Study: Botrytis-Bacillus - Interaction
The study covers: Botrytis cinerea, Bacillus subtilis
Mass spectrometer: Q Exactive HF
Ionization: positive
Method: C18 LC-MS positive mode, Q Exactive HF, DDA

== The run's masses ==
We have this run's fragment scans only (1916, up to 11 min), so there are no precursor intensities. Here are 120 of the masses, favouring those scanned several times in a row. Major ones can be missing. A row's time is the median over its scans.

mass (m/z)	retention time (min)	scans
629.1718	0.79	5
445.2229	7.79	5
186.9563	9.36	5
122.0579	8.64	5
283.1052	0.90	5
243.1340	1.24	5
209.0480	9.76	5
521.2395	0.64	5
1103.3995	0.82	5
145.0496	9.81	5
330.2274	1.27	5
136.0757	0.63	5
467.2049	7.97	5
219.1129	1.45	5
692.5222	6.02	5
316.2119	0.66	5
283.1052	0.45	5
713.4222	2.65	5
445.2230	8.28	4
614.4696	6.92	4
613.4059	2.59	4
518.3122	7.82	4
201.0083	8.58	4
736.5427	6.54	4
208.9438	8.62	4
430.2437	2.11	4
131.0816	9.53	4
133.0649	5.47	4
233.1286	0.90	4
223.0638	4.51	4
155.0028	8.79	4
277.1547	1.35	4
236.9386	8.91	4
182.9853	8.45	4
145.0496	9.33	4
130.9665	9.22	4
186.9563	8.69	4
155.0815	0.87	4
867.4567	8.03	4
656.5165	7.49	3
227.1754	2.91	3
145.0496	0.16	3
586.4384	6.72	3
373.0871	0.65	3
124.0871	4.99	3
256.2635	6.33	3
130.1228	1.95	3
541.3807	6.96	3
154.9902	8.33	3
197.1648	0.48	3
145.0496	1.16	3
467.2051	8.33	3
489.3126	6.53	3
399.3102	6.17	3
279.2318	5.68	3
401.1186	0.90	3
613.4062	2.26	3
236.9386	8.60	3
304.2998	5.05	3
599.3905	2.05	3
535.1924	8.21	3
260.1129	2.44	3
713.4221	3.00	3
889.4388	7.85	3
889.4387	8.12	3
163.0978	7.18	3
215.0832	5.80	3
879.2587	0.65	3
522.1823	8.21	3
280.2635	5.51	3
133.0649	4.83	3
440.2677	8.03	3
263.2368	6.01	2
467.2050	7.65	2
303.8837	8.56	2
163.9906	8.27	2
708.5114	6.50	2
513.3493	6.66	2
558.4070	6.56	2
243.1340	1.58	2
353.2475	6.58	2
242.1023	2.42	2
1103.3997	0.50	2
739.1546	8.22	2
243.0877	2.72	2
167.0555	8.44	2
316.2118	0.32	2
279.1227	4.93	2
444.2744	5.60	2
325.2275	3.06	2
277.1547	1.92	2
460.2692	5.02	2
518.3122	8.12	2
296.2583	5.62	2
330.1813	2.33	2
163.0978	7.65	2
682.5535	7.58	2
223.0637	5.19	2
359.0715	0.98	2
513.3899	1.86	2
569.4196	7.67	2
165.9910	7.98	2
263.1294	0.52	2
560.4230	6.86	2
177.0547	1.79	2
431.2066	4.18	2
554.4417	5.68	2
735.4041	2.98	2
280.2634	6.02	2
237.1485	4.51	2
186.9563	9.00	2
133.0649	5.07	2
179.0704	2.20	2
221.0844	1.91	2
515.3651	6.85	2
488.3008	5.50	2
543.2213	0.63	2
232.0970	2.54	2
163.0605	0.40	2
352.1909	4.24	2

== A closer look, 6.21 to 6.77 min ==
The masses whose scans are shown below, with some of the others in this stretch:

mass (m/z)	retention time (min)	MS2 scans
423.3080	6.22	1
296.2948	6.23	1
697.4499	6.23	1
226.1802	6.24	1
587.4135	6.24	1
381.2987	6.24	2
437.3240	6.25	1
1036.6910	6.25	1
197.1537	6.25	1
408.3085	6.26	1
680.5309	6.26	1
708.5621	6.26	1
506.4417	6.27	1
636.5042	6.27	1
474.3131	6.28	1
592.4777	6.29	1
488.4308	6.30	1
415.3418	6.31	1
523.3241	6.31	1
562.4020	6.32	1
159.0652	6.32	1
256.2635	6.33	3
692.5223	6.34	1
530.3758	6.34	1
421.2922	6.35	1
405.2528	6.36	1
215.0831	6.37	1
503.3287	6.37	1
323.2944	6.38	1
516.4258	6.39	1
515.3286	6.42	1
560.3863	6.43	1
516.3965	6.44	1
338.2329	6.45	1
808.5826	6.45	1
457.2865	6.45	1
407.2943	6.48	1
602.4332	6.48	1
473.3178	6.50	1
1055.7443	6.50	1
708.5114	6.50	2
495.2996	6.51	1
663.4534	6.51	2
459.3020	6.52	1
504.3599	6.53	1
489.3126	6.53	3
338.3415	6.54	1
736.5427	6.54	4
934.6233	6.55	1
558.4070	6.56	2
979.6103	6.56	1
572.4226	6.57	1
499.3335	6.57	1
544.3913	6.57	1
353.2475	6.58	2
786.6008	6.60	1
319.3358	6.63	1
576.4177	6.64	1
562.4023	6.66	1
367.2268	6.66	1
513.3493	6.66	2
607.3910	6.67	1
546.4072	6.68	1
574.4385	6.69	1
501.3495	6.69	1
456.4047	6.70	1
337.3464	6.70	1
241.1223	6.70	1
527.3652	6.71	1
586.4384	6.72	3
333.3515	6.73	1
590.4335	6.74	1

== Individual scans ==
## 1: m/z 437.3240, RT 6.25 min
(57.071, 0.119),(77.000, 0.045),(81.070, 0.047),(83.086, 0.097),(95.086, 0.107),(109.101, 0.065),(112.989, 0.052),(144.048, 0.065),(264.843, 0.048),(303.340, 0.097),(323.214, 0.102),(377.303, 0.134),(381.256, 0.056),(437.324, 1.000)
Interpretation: Tentatively 2-[2-(2-hydroxyethoxy)ethoxy]ethyl (Z)-octadec-9-enoate, CCCCCCCCC=CCCCCCCCC(=O)OCCOCCOCCO or a related isomer (C24H46O5, [M+Na]+). Confidence 0.52. Class: Fatty Acyls. Another ion of the same compound would help confirm this.
Fragment ions: m/z 437.324 C24H46NaO5+ (precursor) | m/z 377.303 C22H42NaO3+ (loss of C2H4O2) | m/z 109.101 C8H13+ | m/z 95.086 C7H11+ | m/z 83.086 C6H11+ | m/z 81.070 C6H9+ | m/z 77.000 C3H2NaO+ | m/z 57.071 C4H9+

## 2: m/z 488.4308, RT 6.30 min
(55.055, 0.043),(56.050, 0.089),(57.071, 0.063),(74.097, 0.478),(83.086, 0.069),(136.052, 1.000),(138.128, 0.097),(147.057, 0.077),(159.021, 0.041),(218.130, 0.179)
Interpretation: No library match. No confident formula. Fragments with one fitting formula: 138.128 C9H16N+, 83.086 C6H11+, 74.097 C4H12N+.

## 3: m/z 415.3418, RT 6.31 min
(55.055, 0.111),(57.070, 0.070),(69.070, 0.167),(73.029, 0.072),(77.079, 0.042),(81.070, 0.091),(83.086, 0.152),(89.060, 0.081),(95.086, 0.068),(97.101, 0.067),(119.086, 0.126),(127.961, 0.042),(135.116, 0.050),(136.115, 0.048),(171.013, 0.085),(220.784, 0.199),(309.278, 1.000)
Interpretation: Elutes with scan 1, and the two masses fit one molecule, C24H46O5, as [M+Na]+ there and [M+H]+ here. That would make the ion C24H47O5+.

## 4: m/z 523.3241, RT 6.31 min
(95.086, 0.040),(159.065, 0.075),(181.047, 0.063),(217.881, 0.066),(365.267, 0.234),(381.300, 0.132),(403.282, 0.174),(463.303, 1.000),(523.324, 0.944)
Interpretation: C27H48NaO8+; most likely C27H48O8 as [M+Na]+. No structure assigned. Confidence 0.99.
Fragment ions: m/z 523.324 C27H48NaO8+ (precursor) | m/z 463.303 C25H44NaO6+ (loss of C2H4O2) | m/z 403.282 C23H40NaO4+ (loss of C4H8O4) | m/z 381.300 C23H41O4+ (loss of C4H7NaO4) | m/z 365.267 C20H38NaO4+ (loss of C7H10O4) | m/z 181.047 C7H10NaO4+ | m/z 159.065 C7H11O4+ | m/z 95.086 C7H11+

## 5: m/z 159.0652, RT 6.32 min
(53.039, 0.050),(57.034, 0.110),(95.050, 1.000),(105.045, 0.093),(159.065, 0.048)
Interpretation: C7H11O4+; most likely C7H10O4 as [M+H]+. No structure assigned. Confidence 0.88.
Fragment ions: m/z 159.065 C7H11O4+ (precursor) | m/z 95.050 C6H7O+ (loss of CH2O2 + H2O) | m/z 57.034 C3H5O+ (loss of C4H6O3) | m/z 53.039 C4H5+ (loss of C3H6O4)

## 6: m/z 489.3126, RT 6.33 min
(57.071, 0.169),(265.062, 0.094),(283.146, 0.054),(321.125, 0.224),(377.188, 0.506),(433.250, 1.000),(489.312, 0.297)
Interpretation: C29H46O4P+; most likely C29H45O4P as [M+H]+. No structure assigned. Confidence 0.89.
Structure candidates for C29H45O4P [M+H]+, most likely first: bis(2,4-ditert-butylphenyl) methyl phosphate, COP(=O)(Oc1ccc(C(C)(C)C)cc1C(C)(C)C)Oc1ccc(C(C)(C)C)cc1C(C)(C)C: 0.25 | COP(O)Oc1c(-c2cc(C(C)(C)C)cc(C(C)(C)C)c2O)cc(C(C)(C)C)cc1C(C)(C)C: 0.04 | not listed: 0.71
Fragment ions: m/z 489.312 C29H46O4P+ (precursor) | m/z 433.250 C25H38O4P+ (loss of C4H8) | m/z 377.188 C21H30O4P+ (loss of C8H16) | m/z 321.125 C17H22O4P+ (loss of C12H24) | m/z 283.146 C15H24O3P+ | m/z 265.062 C13H14O4P+ | m/z 57.071 C4H9+

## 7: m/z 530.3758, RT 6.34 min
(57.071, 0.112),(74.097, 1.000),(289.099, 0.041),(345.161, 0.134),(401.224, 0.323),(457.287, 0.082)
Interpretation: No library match. Formula candidates: C32H53NO3P+, score 0.23. Fragments with one fitting formula: 74.097 C4H12N+.

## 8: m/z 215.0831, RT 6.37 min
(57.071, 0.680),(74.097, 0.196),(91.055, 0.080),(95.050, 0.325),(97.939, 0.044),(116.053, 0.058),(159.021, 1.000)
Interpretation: C10H16O3P+; most likely C10H15O3P as [M+H]+. No structure assigned. Confidence 0.83.
Structure candidates for C10H15O3P [M+H]+, most likely first: tert-butyl(phenoxy)phosphinic acid, CC(C)(C)P(=O)(O)Oc1ccccc1: 0.08 | (2-tert-butylphenyl) dihydrogen phosphite, CC(C)(C)c1ccccc1OP(O)O: 0.04 | not listed: 0.88
Fragment ions: m/z 159.021 C6H8O3P+ (loss of C4H8) | m/z 91.055 C7H7+ (loss of C3H9O3P) | m/z 57.071 C4H9+ (loss of C6H7O3P)

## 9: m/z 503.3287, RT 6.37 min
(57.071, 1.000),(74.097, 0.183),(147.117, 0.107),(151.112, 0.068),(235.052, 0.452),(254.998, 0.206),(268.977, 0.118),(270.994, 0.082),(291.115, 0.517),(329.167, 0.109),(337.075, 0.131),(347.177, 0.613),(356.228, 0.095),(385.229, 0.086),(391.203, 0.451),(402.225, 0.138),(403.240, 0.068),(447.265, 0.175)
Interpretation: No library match. No confident formula. Fragments with one fitting formula: 151.112 C10H15O+, 147.117 C11H15+, 74.097 C4H12N+.

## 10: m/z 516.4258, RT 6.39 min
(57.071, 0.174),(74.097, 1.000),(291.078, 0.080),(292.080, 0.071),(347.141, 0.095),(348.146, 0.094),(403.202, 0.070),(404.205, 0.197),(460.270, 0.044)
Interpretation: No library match. Formula candidates: C29H58NO6+, score 0.09. Fragments with one fitting formula: 74.097 C4H12N+.

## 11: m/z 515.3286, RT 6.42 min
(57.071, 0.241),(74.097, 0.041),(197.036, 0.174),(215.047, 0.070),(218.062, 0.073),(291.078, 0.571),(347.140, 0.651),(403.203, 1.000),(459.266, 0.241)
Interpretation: C31H48O4P+; most likely C31H47O4P as [M+H]+. No structure assigned. Confidence 0.81.
Fragment ions: m/z 459.266 C27H40O4P+ (loss of C4H8) | m/z 403.203 C23H32O4P+ (loss of C8H16) | m/z 347.140 C19H24O4P+ (loss of C12H24) | m/z 291.078 C15H16O4P+ | m/z 215.047 C9H12O4P+ | m/z 197.036 C9H10O3P+ | m/z 57.071 C4H9+

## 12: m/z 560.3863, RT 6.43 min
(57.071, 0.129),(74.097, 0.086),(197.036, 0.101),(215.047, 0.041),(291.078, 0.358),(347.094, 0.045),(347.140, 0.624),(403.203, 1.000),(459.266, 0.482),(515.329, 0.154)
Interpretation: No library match. No confident formula. Precursor loses C2H7N to 515.329. Fragments with one fitting formula: 74.097 C4H12N+.

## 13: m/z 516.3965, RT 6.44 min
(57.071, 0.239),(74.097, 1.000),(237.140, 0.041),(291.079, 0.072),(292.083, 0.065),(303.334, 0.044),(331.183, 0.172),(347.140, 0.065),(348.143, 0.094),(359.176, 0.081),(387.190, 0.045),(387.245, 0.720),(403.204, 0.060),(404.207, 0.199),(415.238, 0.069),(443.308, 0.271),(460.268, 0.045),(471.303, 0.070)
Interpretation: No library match. Formula candidates: C32H55NO2P+, score 0.18. Fragments with one fitting formula: 74.097 C4H12N+.

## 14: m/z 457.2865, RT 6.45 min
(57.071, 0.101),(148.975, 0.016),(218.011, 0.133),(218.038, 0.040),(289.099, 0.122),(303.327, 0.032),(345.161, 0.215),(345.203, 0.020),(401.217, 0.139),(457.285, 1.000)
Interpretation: Best ion formula, uncertain: C28H42O3P+. This scan alone may not settle the call.

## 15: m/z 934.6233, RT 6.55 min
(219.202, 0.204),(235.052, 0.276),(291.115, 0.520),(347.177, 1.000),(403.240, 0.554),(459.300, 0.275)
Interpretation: Best ion formula, uncertain: C56H90NO6P2+. Confidence 0.70. Class: Benzene and substituted derivatives. Another ion of the same compound would help confirm this.
Fragment ions: m/z 459.300 C21H49O6P2+ | m/z 403.240 C24H36O3P+ | m/z 347.177 C20H28O3P+ | m/z 291.115 C16H20O3P+ | m/z 235.052 C12H12O3P+

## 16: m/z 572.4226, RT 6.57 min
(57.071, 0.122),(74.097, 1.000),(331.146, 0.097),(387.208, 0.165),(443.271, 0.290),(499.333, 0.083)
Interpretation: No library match. Formula candidates: C35H59NO3P+, score 0.19. Fragments with one fitting formula: 74.097 C4H12N+.

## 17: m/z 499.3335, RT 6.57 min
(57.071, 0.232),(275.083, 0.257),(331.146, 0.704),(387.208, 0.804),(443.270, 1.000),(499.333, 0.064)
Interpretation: Best ion formula, uncertain: C31H48O3P+. Confidence 0.59. Class: Benzene and substituted derivatives.
Fragment ions: m/z 499.333 C31H48O3P+ (precursor) | m/z 387.208 C23H32O3P+ (loss of C8H16) | m/z 331.146 C19H24O3P+ (loss of C12H24) | m/z 275.083 C15H16O3P+ | m/z 57.071 C4H9+

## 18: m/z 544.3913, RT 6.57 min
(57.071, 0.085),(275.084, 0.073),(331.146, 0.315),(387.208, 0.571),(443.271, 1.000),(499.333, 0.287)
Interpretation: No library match. Formula candidates: C33H55NO3P+, score 0.19.

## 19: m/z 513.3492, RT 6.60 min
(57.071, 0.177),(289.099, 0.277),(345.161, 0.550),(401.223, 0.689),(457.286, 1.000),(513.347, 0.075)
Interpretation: Best ion formula, uncertain: C32H50O3P+.

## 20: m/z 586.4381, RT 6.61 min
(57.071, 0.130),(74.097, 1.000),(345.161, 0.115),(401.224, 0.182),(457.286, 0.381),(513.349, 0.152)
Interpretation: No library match. Formula candidates: C36H61NO3P+, score 0.16. Fragments with one fitting formula: 74.097 C4H12N+.

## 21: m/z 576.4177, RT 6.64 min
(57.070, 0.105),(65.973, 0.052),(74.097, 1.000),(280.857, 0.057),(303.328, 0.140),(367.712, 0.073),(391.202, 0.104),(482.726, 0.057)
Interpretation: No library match. Formula candidates: C34H59NO4P+, score 0.24. Fragments with one fitting formula: 74.097 C4H12N+, 57.070 C4H9+.

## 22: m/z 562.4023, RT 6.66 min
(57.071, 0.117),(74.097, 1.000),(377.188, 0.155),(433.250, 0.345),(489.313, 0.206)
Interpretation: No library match. Formula candidates: C33H57NO4P+, score 0.22. Fragments with one fitting formula: 74.097 C4H12N+.

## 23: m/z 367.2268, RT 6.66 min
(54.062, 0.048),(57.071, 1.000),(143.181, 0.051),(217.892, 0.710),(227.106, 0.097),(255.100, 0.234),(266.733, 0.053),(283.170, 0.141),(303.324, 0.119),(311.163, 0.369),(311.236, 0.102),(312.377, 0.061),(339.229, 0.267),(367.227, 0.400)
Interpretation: Best ion formula, uncertain: C24H31O3+. Possibly formed in the source.

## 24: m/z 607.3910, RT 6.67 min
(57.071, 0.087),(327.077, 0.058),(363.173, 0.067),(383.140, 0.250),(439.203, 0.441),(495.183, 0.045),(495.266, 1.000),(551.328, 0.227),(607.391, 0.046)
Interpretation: C38H56O4P+; most likely C38H55O4P as [M+H]+. No structure assigned. Confidence 0.87. Class: Organic phosphoric acids and derivatives.
Structure candidates for C38H55O4P [M+H]+, most likely first: CC(C)(C)c1ccc(OP(=O)(Oc2ccc(C(C)(C)C)cc2C(C)(C)C)Oc2ccc(C(C)(C)C)cc2C(C)(C)C)cc1 (in silico): 0.16 | (2-tert-butylphenyl) bis(2,4-ditert-butylphenyl) phosphate, CC(C)(C)c1ccc(OP(=O)(Oc2ccccc2C(C)(C)C)Oc2ccc(C(C)(C)C)cc2C(C)(C)C)c(C(C)(C)C)c1: 0.04 | not listed: 0.80
Fragment ions: m/z 607.391 C38H56O4P+ (precursor) | m/z 495.266 C30H40O4P+ (loss of C8H16) | m/z 439.203 C26H32O4P+ (loss of C12H24) | m/z 363.173 C20H28O4P+ | m/z 57.071 C4H9+

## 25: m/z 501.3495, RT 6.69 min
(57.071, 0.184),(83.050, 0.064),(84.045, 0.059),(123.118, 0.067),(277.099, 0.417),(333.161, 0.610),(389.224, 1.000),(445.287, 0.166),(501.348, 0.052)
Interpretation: C31H50O3P+; most likely C31H49O3P as [M+H]+. No structure assigned. Confidence 0.85. Class: Benzene and substituted derivatives.
Fragment ions: m/z 501.348 C31H50O3P+ (precursor) | m/z 445.287 C27H42O3P+ (loss of C4H8) | m/z 389.224 C23H34O3P+ (loss of C8H16) | m/z 333.161 C19H26O3P+ (loss of C12H24) | m/z 277.099 C15H18O3P+ | m/z 123.118 C9H15+ | m/z 57.071 C4H9+

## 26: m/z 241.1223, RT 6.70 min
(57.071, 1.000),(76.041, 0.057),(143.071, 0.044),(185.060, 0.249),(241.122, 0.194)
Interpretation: C16H17O2+; most likely C16H16O2 as [M+H]+. No structure assigned. Confidence 0.71.
Structure candidates for C16H16O2 [M+H]+, most likely first: 2-(2-methylpropyl)dibenzo-p-dioxin, CC(C)Cc1ccc2c(c1)Oc1ccccc1O2: 0.24 | 2-tert-butyldibenzo-p-dioxin, CC(C)(C)c1ccc2c(c1)Oc1ccccc1O2: 0.07 | 1-tert-butyldibenzo-p-dioxin, CC(C)(C)c1cccc2c1Oc1ccccc1O2: 0.05 | not listed: 0.64
Fragment ions: m/z 241.122 C16H17O2+ (precursor) | m/z 185.060 C12H9O2+ (loss of C4H8) | m/z 57.071 C4H9+ (loss of C12H8O2)

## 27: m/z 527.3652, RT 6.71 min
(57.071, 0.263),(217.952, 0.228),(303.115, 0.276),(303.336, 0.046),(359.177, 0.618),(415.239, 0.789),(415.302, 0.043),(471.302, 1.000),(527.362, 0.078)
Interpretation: Best ion formula, uncertain: C33H52O3P+. Confidence 0.66. Class: Benzene and substituted derivatives.
Structure candidates for C33H51O3P [M+H]+, most likely first: CCCCC(CC)COp1oc2c(C)cc(C(C)(C)C)cc2c2cc(C(C)(C)C)cc(C(C)(C)C)c2o1: 0.04 | CCCCOP1Oc2c(cc(C(C)(C)C)cc2C(C)(C)C)Cc2cc(C(C)(C)C)cc(C(C)(C)C)c2O1 (in silico): 0.03 | CC(C)(C)c1cc2c(c(C(C)(C)C)c1)OP(=O)(Oc1c(C(C)(C)C)cc(C(C)(C)C)cc1C(C)(C)C)C2: 0.03 | CC(C)(C)OP1Oc2c(cc(C(C)(C)C)cc2C(C)(C)C)Cc2cc(C(C)(C)C)cc(C(C)(C)C)c2O1: 0.03 | not listed: 0.87
Fragment ions: m/z 527.362 C33H52O3P+ (precursor) | m/z 471.302 C29H44O3P+ (loss of C4H8) | m/z 359.177 C21H28O3P+ (loss of C12H24) | m/z 303.115 C17H20O3P+ | m/z 57.071 C4H9+

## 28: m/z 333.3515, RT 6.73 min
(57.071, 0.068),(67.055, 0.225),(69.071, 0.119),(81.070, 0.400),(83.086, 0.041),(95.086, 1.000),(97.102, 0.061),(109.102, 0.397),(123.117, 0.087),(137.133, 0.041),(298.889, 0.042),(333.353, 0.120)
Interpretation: Composition C24H45+; not identified further. Confidence 0.94.
Fragment ions: m/z 333.353 C24H45+ (precursor) | m/z 137.133 C10H17+ (loss of C14H28) | m/z 123.117 C9H15+ | m/z 109.102 C8H13+ | m/z 97.102 C7H13+ | m/z 95.086 C7H11+ | m/z 83.086 C6H11+ | m/z 81.070 C6H9+ | m/z 69.071 C5H9+ | m/z 67.055 C5H7+ | m/z 57.071 C4H9+

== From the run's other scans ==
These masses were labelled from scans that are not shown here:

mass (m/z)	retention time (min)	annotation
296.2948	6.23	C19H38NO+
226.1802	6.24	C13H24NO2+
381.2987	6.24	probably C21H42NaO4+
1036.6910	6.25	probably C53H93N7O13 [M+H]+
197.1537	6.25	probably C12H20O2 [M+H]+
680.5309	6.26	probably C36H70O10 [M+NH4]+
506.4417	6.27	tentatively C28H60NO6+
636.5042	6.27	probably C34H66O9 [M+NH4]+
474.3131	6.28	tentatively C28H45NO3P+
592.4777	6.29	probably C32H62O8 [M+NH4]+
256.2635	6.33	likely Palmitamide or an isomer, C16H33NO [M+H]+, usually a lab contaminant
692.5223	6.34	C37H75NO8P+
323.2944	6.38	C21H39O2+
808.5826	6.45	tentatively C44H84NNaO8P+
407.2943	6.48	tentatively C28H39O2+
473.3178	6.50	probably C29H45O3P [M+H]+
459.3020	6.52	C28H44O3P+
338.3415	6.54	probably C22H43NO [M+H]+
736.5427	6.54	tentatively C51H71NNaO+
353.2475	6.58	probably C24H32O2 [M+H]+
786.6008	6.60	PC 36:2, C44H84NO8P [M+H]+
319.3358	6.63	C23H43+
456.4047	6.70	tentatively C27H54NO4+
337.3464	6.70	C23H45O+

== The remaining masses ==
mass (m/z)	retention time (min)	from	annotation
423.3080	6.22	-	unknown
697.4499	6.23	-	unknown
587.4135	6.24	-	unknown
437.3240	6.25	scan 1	tentatively 2-[2-(2-hydroxyethoxy)ethoxy]ethyl (Z)-octadec-9-enoate or an isomer, C24H46O5 [M+Na]+, usually a lab contaminant
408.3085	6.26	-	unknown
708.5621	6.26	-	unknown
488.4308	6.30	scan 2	unknown
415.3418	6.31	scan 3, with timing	probably [M+H]+ of the molecule that gives 437.3240 (C24H46O5), usually a lab contaminant
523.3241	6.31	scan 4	probably C27H48O8 [M+Na]+
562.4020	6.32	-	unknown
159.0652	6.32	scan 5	probably C7H10O4 [M+H]+
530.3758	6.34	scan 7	unknown
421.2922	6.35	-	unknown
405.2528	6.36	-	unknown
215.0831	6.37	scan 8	probably C10H15O3P [M+H]+
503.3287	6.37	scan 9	unknown
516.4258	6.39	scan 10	unknown
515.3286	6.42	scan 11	probably C31H47O4P [M+H]+
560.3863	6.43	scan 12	unknown
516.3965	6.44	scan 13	unknown
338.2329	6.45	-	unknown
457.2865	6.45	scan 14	tentatively C28H42O3P+
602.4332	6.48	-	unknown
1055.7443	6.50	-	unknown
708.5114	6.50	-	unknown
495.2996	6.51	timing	probably [M+Na]+ of the molecule that gives 473.3178 (C29H45O3P)
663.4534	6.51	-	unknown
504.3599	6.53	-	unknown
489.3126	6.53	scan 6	probably C29H45O4P [M+H]+
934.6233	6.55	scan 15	tentatively C56H90NO6P2+
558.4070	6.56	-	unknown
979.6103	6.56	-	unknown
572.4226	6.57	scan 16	unknown
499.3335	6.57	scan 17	tentatively C31H48O3P+
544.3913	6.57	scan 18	unknown
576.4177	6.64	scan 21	unknown
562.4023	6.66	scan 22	unknown
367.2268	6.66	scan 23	tentatively C24H31O3+
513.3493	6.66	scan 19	tentatively C32H50O3P+
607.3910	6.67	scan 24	probably C38H55O4P [M+H]+
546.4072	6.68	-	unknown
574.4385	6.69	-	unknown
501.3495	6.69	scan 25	probably C31H49O3P [M+H]+
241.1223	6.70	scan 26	probably C16H16O2 [M+H]+
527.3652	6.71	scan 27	tentatively C33H52O3P+
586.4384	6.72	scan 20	unknown
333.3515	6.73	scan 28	C24H45+
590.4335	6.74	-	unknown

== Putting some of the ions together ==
- At 6.25 min, 2 masses probably come from one molecule, tentatively 2-[2-(2-hydroxyethoxy)ethoxy]ethyl (Z)-octadec-9-enoate or an isomer (C24H46O5), usually a lab contaminant: 437.3240 [M+Na]+ and 415.3418 [M+H]+.
- At 6.50 min, 2 masses probably come from one molecule, C29H45O3P: 473.3178 [M+H]+ and 495.2996 [M+Na]+.